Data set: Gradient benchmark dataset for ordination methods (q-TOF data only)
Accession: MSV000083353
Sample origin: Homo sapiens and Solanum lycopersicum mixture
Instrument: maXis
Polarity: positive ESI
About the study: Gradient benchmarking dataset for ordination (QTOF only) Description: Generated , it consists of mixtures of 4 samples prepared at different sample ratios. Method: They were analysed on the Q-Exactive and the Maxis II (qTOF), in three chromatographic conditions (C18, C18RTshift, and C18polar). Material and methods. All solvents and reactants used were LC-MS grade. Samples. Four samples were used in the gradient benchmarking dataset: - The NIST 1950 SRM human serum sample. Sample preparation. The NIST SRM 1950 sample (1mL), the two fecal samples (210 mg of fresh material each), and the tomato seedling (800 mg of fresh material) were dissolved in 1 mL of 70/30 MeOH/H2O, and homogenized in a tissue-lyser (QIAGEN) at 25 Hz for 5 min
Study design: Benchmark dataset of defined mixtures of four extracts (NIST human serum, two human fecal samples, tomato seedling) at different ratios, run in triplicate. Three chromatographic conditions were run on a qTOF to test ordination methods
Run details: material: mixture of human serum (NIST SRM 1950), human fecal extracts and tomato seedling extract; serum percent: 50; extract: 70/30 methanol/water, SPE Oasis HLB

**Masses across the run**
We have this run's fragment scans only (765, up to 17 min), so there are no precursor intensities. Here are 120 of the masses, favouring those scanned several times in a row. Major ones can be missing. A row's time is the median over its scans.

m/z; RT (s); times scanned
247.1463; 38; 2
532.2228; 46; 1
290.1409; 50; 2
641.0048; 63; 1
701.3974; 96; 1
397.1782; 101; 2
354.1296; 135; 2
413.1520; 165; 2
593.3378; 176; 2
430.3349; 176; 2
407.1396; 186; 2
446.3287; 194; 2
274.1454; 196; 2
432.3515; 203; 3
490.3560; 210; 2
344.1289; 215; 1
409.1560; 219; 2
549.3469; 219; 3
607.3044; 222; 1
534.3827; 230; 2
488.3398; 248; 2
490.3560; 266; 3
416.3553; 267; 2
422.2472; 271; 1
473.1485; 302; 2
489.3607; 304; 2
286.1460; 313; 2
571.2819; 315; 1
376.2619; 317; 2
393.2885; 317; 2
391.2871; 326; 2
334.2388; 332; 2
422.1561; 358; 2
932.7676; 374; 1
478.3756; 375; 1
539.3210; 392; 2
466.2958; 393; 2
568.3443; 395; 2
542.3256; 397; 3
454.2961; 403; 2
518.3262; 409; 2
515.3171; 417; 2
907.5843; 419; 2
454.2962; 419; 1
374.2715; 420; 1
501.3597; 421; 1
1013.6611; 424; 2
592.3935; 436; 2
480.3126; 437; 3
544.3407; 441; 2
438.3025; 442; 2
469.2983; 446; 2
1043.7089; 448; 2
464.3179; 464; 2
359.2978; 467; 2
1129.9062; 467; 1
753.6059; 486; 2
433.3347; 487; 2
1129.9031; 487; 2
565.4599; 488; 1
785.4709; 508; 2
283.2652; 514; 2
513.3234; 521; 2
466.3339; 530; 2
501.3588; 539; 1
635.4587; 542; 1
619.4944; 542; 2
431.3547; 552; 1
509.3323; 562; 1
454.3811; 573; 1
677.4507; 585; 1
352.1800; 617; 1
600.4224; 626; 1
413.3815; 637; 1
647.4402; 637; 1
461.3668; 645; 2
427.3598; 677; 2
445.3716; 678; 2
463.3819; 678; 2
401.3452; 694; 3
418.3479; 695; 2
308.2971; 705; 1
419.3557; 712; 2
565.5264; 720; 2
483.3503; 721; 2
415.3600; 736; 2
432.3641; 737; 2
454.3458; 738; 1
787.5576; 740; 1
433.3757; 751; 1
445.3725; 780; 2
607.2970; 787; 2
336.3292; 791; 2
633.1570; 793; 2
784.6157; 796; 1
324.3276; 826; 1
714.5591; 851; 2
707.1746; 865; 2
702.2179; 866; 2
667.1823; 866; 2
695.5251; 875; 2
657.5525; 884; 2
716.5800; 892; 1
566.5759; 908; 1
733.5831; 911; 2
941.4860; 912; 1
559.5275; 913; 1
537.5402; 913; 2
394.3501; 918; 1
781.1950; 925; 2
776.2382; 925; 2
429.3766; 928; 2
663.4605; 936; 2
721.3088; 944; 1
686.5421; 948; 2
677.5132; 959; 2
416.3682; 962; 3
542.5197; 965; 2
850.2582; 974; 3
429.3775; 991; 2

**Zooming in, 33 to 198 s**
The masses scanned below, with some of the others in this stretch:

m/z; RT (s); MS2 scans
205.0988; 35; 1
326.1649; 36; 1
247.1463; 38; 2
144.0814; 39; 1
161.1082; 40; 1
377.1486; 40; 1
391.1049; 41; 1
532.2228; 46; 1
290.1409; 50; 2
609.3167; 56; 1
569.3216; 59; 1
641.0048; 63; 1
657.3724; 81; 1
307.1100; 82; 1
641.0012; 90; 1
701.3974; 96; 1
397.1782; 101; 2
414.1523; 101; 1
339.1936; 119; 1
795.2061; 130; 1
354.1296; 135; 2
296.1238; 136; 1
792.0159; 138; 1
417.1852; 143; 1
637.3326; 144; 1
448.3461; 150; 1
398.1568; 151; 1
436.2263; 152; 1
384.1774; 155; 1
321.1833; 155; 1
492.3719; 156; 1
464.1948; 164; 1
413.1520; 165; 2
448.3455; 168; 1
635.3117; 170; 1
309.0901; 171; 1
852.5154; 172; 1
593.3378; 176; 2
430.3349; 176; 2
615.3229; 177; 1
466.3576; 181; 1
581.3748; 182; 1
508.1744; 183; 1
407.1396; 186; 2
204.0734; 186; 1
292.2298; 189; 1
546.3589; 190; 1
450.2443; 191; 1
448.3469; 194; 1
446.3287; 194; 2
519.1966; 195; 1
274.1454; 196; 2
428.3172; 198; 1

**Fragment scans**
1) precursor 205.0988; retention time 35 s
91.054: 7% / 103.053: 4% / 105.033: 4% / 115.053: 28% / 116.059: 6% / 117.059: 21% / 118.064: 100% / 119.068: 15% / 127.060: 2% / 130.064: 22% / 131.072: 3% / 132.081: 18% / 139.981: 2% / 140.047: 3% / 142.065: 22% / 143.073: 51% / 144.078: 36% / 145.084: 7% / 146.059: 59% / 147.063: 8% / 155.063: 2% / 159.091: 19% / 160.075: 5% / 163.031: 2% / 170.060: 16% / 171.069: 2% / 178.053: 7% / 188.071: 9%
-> Tryptophan, C11H12N2O2, [M+H]+, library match (level 2). SMILES NC(Cc1c[nH]c2ccccc12)C(=O)O. Compound class: Organoheterocyclic compounds / Indoles and derivatives.
Peaks: 91.054 C7H7+; 115.053 C9H7+ loss of C2H6N2O2; 118.064 C8H8N+ loss of C3H5NO2; 130.064 C9H8N+ indolylmethyl (quinolinium); 132.081 C9H10N+ loss of C2H3NO2; 142.065 C10H8N+ loss of CH5NO2; 143.073 C10H9N+•; 146.059 C9H8NO+ loss of C2H5NO; 159.091 C10H11N2+ tryptophan immonium; 170.060 C11H8NO+ loss of H2O + NH3; 188.071 C11H10NO2+ loss of NH3

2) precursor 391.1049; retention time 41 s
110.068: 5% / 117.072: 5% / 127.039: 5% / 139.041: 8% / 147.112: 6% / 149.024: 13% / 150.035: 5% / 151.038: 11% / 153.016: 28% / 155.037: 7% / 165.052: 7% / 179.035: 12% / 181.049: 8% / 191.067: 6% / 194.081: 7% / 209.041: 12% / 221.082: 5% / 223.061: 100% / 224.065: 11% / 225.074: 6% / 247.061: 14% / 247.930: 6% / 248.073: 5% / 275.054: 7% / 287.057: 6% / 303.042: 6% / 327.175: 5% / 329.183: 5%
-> Ion formula C19H19O9+; adduct and structure open. This scan alone may not settle the call.

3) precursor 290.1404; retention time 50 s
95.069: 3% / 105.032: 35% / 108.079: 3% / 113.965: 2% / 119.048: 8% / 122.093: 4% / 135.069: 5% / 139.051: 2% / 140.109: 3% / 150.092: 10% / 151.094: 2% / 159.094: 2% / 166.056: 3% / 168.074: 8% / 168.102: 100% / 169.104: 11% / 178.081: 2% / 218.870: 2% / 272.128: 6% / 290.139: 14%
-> C16H20NO4+; most likely C16H19NO4 as [M+H]+. No structure assigned. This scan alone may not settle the call. Estimated probability 0.71.
Peaks: 119.048 C8H7O+; 168.102 C9H14NO2+; 272.128 C16H18NO3+ loss of H2O; 290.139 precursor
Candidates for C16H19NO4 [M+H]+, with the chance of each: Benzoylecgonine, CN1C2CCC1C(C(=O)O)C(OC(=O)c1ccccc1)C2, p=0.17; Norcocaine, COC(=O)C1C2CCC(CC1OC(=O)c1ccccc1)N2, p=0.06; other, p=0.77

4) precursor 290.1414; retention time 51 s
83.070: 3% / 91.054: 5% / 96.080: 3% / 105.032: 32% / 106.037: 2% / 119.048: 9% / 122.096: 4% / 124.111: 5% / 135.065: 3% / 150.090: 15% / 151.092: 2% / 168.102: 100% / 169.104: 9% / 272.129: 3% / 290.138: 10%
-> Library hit: Benzoylecgonine; C16H19NO4; [M+H]+; C1(C(=O)O)C(OC(=O)c2ccccc2)CC2CCC1N2C. Class: Benzene and substituted derivatives.
Peaks: 91.054 C7H7+; 96.080 C6H10N+; 119.048 C8H7O+; 122.096 C8H12N+; 124.111 C8H14N+; 135.065 C5H11O4+; 150.090 C9H12NO+; 168.102 C9H14NO2+; 290.138 precursor

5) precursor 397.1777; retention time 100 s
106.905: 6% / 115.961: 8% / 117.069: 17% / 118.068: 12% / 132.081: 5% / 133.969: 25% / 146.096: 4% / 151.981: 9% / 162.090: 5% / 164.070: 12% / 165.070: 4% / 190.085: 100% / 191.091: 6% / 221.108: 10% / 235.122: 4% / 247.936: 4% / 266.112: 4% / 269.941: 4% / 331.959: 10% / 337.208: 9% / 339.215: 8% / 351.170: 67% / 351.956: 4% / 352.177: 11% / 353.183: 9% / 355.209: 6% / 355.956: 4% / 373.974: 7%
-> [M+H]+ of C22H24N2O5; a weak lead is Benazeprilat, O=C(O)CN1C(=O)C(NC(CCc2ccccc2)C(=O)O)CCc2ccccc21 or something close to it. Estimated probability 0.65. Class: Carboxylic acids and derivatives.
Peaks: 117.069 C9H9+; 146.096 C10H12N+; 162.090 C10H12NO+; 164.070 C9H10NO2+; 190.085 C11H12NO2+; 235.122 C16H15N2+; 351.170 C21H23N2O3+ loss of CH2O2; 352.177 C21H24N2O3+•; 353.183 C21H25N2O3+ loss of CO2

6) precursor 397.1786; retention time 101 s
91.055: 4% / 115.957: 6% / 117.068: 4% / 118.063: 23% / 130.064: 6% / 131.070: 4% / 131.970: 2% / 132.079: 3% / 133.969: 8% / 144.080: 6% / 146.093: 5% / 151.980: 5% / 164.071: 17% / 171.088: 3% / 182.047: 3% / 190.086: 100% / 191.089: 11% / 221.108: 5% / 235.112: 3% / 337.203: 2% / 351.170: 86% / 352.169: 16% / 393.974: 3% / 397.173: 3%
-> [M+H]+ of C22H24N2O5: Benazeprilat, O=C(O)CN1C(=O)C(NC(CCc2ccccc2)C(=O)O)CCc2ccccc21, or an isomer much like it. Estimated probability 0.98. Class: Carboxylic acids and derivatives.
Peaks: 91.055 C7H7+; 130.064 C9H8N+; 144.080 C10H10N+; 190.086 C11H12NO2+; 351.170 C21H23N2O3+ loss of CH2O2; 397.173 precursor
Candidates for C22H24N2O5 [M+H]+, with the chance of each: Benazeprilat, O=C(O)CN1C(=O)C(NC(CCc2ccccc2)C(=O)O)CCc2ccccc21, p=0.49; other, p=0.51

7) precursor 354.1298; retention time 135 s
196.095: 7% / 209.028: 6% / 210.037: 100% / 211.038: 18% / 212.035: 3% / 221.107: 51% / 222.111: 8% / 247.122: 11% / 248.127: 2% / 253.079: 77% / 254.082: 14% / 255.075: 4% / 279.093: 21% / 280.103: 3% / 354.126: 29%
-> C19H20N3O2S+; most likely C19H19N3O2S as [M+H]+. No structure assigned. Estimated probability 1.00. Class: Benzothiazepines.
Peaks: 210.037 C13H8NS+; 221.107 C15H13N2+; 247.122 C17H15N2+; 253.079 C15H13N2S+; 279.093 C17H15N2S+ loss of C2H5NO2; 354.126 precursor
Candidates for C19H19N3O2S [M+H]+, with the chance of each: O=C(O)CN1CCN(C2=Nc3ccccc3Sc3ccccc32)CC1 (in silico), p=0.21; other, p=0.79

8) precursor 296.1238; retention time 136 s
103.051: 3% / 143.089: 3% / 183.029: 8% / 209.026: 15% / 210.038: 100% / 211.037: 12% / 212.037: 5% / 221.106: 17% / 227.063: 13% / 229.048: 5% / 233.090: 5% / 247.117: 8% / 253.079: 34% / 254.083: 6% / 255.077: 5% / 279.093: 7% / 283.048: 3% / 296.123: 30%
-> [M+H]+ of C17H17N3S; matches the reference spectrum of c1ccc2c(c1)N=C(N1CCNCC1)c1ccccc1S2. (Organoheterocyclic compounds > Benzothiazepines).
Peaks: 221.106 C15H13N2+ loss of C2H5NS; 227.063 C13H11N2S+ loss of C4H7N; 253.079 C15H13N2S+ loss of C2H5N; 279.093 C17H15N2S+ loss of NH3; 296.123 precursor

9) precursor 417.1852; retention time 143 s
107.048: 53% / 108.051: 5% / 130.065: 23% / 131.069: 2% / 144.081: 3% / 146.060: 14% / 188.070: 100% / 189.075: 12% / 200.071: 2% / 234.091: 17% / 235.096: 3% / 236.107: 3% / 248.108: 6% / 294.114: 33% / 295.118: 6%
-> C25H25N2O4+; most likely C25H24N2O4 as [M+H]+. No structure assigned. Estimated probability 0.99.
Peaks: 107.048 C7H7O+; 130.065 C9H8N+; 146.060 C9H8NO+; 188.070 C11H10NO2+; 234.091 C16H12NO+; 294.114 C21H14N2+•

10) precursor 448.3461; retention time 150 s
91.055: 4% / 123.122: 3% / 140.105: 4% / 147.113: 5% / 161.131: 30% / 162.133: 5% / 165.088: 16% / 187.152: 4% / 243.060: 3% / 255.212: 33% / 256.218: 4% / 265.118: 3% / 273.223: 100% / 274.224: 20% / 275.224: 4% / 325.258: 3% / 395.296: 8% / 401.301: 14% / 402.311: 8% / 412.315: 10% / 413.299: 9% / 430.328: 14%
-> Ion formula C27H46NO4+; adduct and structure open. This scan alone may not settle the call.

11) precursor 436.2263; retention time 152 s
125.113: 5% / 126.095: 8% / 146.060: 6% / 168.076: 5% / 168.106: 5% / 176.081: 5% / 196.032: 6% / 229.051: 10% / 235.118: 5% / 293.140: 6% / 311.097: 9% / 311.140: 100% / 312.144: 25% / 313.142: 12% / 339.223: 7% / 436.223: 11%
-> Best ion formula, uncertain: C25H30N3O4+.

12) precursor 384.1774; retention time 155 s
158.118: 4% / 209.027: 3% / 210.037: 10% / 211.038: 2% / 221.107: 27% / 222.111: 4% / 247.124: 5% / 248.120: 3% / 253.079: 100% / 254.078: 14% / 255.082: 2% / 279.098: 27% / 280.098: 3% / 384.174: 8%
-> [M+H]+, C21H25N3O2S, OCCOCCN1CCN(C2=Nc3ccccc3Sc3ccccc32)CC1, Quetiapine [level 2] Stereochemistry is not determined. (Organoheterocyclic compounds / Benzothiazepines).
Peaks: 158.118 C8H16NO2+; 210.037 C13H8NS+; 221.107 C15H13N2+; 247.124 C14H19N2S+; 248.120 C13H18N3S+; 253.079 C15H13N2S+; 279.098 C16H13N3O2+•; 384.174 precursor

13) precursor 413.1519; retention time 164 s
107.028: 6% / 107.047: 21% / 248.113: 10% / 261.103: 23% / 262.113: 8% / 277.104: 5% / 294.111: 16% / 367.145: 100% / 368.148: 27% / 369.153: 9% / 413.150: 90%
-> Ion formula C25H21N2O4+; adduct and structure open. This scan alone may not settle the call.

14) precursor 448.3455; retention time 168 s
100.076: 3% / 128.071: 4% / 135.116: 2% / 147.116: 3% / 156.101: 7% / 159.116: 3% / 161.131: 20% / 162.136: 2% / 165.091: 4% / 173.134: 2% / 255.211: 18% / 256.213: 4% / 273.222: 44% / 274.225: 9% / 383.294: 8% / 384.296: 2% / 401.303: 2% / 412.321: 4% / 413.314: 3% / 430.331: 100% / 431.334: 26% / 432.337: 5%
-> Ion formula C27H46NO4+; adduct and structure open. Estimated probability 1.00. Class: Steroids and steroid derivatives.
Peaks: 128.071 C6H10NO2+; 156.101 C8H14NO2+; 161.131 C12H17+; 383.294 C26H39O2+; 412.321 C27H42NO2+ loss of 2 H2O; 430.331 C27H44NO3+ loss of H2O

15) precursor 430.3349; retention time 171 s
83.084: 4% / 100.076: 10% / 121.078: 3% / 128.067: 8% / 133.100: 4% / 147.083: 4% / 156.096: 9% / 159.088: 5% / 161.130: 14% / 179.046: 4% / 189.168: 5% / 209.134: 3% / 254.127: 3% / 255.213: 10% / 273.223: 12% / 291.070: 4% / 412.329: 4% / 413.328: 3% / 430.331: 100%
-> Best ion formula, uncertain: C27H44NO3+.

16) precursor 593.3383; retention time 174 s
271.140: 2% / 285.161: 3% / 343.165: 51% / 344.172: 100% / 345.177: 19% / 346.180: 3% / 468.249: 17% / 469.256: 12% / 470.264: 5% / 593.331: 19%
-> C33H45N4O6+; most likely C33H44N4O6 as [M+H]+. No structure assigned. Estimated probability 0.74. Class: Tetrapyrroles and derivatives.
Peaks: 343.165 C22H21N3O+•; 344.172 C19H24N2O4+•; 469.256 C28H37O6+; 470.264 C26H36N3O5+; 593.331 precursor
Candidates for C33H44N4O6 [M+H]+, with the chance of each: CCC1=C(C)C(Cc2[nH]c(C=C3N=C(CC4NC(=O)C(C)C4CC)C(C)=C3CCC(=O)O)c(CCC(=O)O)c2C)NC1=O (in silico), p=0.16; other, p=0.84

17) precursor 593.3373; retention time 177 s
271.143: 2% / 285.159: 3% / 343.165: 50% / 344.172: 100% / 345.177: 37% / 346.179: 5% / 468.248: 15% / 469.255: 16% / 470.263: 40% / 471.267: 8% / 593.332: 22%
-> C33H45N4O6+; most likely C33H44N4O6 as [M+H]+. No structure assigned. Estimated probability 0.97. Class: Tetrapyrroles and derivatives.
Peaks: 343.165 C19H23N2O4+; 344.172 C19H24N2O4+•; 468.248 C26H34N3O5+; 470.263 C26H36N3O5+; 593.332 precursor

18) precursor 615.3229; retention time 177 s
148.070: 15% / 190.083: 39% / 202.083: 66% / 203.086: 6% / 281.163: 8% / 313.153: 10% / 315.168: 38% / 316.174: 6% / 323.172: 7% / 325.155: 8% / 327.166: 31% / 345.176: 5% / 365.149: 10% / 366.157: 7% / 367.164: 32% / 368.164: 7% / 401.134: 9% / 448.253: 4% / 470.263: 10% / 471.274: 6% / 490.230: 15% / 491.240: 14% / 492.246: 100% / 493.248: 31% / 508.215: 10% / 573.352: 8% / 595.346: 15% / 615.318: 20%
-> C33H44N4NaO6+; most likely C33H44N4O6 as [M+Na]+. No structure assigned. Estimated probability 0.98. Class: Tetrapyrroles and derivatives.
Peaks: 148.070 C4H10N3O3+; 190.083 C9H13NNaO2+; 202.083 C10H13NNaO2+; 281.163 C18H21N2O+; 313.153 C18H21N2O3+; 315.168 C18H23N2O3+; 323.172 C18H24N2NaO2+; 368.164 C25H22NO2+; 401.134 C23H22NaO5+; 448.253 C25H35N3NaO3+; 615.318 precursor
Candidates for C33H44N4O6 [M+Na]+, with the chance of each: Urobilinogen, CCC1=C(C)C(Cc2[nH]c(Cc3[nH]c(CC4NC(=O)C(C)=C4CC)c(C)c3CCC(=O)O)c(CCC(=O)O)c2C)NC1=O, p=0.52; CCC1=C(C)C(Cc2[nH]c(Cc3[nH]c(CC4NC(=O)C(CC)=C4C)c(C)c3CCC(=O)O)c(CCC(=O)O)c2C)NC1=O, p=0.07; other, p=0.41

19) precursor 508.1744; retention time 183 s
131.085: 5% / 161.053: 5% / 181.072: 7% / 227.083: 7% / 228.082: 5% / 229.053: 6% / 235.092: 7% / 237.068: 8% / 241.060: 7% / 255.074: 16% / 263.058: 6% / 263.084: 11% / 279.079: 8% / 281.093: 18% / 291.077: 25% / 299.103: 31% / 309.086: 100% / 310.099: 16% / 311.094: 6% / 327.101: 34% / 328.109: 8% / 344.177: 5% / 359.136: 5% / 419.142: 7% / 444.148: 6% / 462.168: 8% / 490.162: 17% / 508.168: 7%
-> C26H26N3O8+; most likely C26H25N3O8 as [M+H]+. No structure assigned. Estimated probability 0.93.
Peaks: 131.085 C10H11+; 228.082 C5H14N3O7+; 235.092 C8H15N2O6+; 241.060 C13H9N2O3+; 255.074 C14H11N2O3+; 263.084 C21H11+; 279.079 C21H11O+; 281.093 C19H11N3+•; 299.103 C19H13N3O+•; 309.086 C17H13N2O4+; 310.099 C22H14O2+•; 327.101 C22H15O3+; 359.136 C22H19N2O3+; 419.142 C20H23N2O8+ loss of C6H3N; 508.168 precursor

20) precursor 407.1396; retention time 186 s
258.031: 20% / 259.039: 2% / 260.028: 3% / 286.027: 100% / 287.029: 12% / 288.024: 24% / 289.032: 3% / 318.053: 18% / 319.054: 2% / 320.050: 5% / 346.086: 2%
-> Amlodipine metabolite M9, CCOC(=O)c1c(COCCN)nc(C)c(C(=O)OC)c1-c1ccccc1Cl; C20H23ClN2O5, [M+H]+. No standard was run. Some main peaks are unassigned, so the spectrum may be mixed.

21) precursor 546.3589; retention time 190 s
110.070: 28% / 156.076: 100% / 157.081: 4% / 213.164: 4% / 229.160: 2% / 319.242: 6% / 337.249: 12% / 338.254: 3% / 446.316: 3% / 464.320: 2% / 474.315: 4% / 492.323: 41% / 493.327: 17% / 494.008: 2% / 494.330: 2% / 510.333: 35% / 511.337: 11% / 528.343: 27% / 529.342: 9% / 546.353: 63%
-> His-CA, C30H47N3O6, [M+H]+, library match (level 2). SMILES C12(C)CCC(O)CC1CC(O)C1C2CC(O)C2(C)C(C(C)CCC(=O)NC(Cc3c[nH]cn3)C(=O)O)CCC12.
Peaks: 110.070 C5H8N3+ histidine immonium; 156.076 C6H10N3O2+; 319.242 C24H31+; 446.316 C29H40N3O+; 528.343 C30H46N3O5+ loss of H2O; 546.353 precursor

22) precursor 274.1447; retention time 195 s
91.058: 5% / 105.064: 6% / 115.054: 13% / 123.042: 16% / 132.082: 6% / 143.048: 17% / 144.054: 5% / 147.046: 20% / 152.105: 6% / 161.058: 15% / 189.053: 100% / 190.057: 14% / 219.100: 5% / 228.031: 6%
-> Best ion formula, uncertain: C16H20NO3+. This scan alone may not settle the call. Estimated probability 0.75.
Peaks: 115.054 C9H7+; 143.048 C10H7O+; 189.053 C11H9O3+ loss of C5H11N; 219.100 C13H15O3+ loss of C3H5N

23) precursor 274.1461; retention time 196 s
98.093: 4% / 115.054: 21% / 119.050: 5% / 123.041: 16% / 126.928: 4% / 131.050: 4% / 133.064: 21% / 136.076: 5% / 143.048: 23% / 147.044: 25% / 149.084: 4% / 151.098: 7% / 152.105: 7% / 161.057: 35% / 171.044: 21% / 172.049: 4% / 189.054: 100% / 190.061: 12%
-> Ion formula C16H20NO3+; adduct and structure open. Estimated probability 1.00.
Peaks: 115.054 C9H7+; 133.064 C9H9O+; 136.076 C8H10NO+; 143.048 C10H7O+; 147.044 C9H7O2+; 152.105 C9H14NO+; 171.044 C11H7O2+; 189.054 C11H9O3+ loss of C5H11N; 190.061 C11H10O3+•

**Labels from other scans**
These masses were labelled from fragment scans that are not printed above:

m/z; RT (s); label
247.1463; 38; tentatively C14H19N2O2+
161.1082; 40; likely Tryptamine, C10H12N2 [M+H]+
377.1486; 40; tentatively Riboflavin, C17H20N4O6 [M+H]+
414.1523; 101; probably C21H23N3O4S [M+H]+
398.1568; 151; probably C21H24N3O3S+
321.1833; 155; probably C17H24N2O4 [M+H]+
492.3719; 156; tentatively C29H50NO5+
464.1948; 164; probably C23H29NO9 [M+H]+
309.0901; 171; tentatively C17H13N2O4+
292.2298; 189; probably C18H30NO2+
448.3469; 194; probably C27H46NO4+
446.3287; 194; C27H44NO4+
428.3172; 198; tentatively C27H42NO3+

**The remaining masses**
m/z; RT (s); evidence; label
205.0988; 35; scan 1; putatively Tryptophan, C11H12N2O2 [M+H]+
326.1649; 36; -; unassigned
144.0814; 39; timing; probably [M+H-NH3]+ of the molecule that gives 161.1082 (likely Tryptamine)
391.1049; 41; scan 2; probably C19H19O9+
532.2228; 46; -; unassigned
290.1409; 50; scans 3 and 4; putatively Benzoylecgonine, C16H19NO4 [M+H]+
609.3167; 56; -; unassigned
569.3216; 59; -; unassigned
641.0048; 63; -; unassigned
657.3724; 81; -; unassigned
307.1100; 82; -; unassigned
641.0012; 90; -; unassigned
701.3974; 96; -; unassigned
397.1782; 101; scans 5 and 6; Benazeprilat or an isomer, C22H24N2O5 [M+H]+
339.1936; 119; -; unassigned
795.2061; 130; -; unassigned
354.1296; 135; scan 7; probably C19H19N3O2S [M+H]+
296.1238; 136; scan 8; putatively c1ccc2c(c1)N=C(N1CCNCC1)c1ccccc1S2, C17H17N3S [M+H]+
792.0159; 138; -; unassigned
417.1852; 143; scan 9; probably C25H24N2O4 [M+H]+
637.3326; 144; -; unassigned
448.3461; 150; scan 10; probably C27H46NO4+
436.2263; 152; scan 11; tentatively C25H30N3O4+
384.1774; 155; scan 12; putatively Quetiapine, C21H25N3O2S [M+H]+
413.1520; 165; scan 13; probably C25H21N2O4+
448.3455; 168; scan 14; C27H46NO4+
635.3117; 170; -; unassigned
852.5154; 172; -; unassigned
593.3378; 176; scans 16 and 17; probably C33H44N4O6 [M+H]+
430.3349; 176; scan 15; tentatively C27H44NO3+
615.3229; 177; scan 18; probably C33H44N4O6 [M+Na]+
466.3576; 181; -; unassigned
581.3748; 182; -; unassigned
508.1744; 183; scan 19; probably C26H25N3O8 [M+H]+
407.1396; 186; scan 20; likely Amlodipine metabolite M9, C20H23ClN2O5 [M+H]+ (the spectrum may be mixed)
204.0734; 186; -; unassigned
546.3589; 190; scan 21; putatively His-CA, C30H47N3O6 [M+H]+
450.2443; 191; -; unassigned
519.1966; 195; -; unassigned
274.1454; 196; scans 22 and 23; tentatively C16H20NO3+

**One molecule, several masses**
- At 40 s, 2 masses probably come from one molecule, likely Tryptamine (C10H12N2): 161.1082 [M+H]+ and 144.0814 [M+H-NH3]+.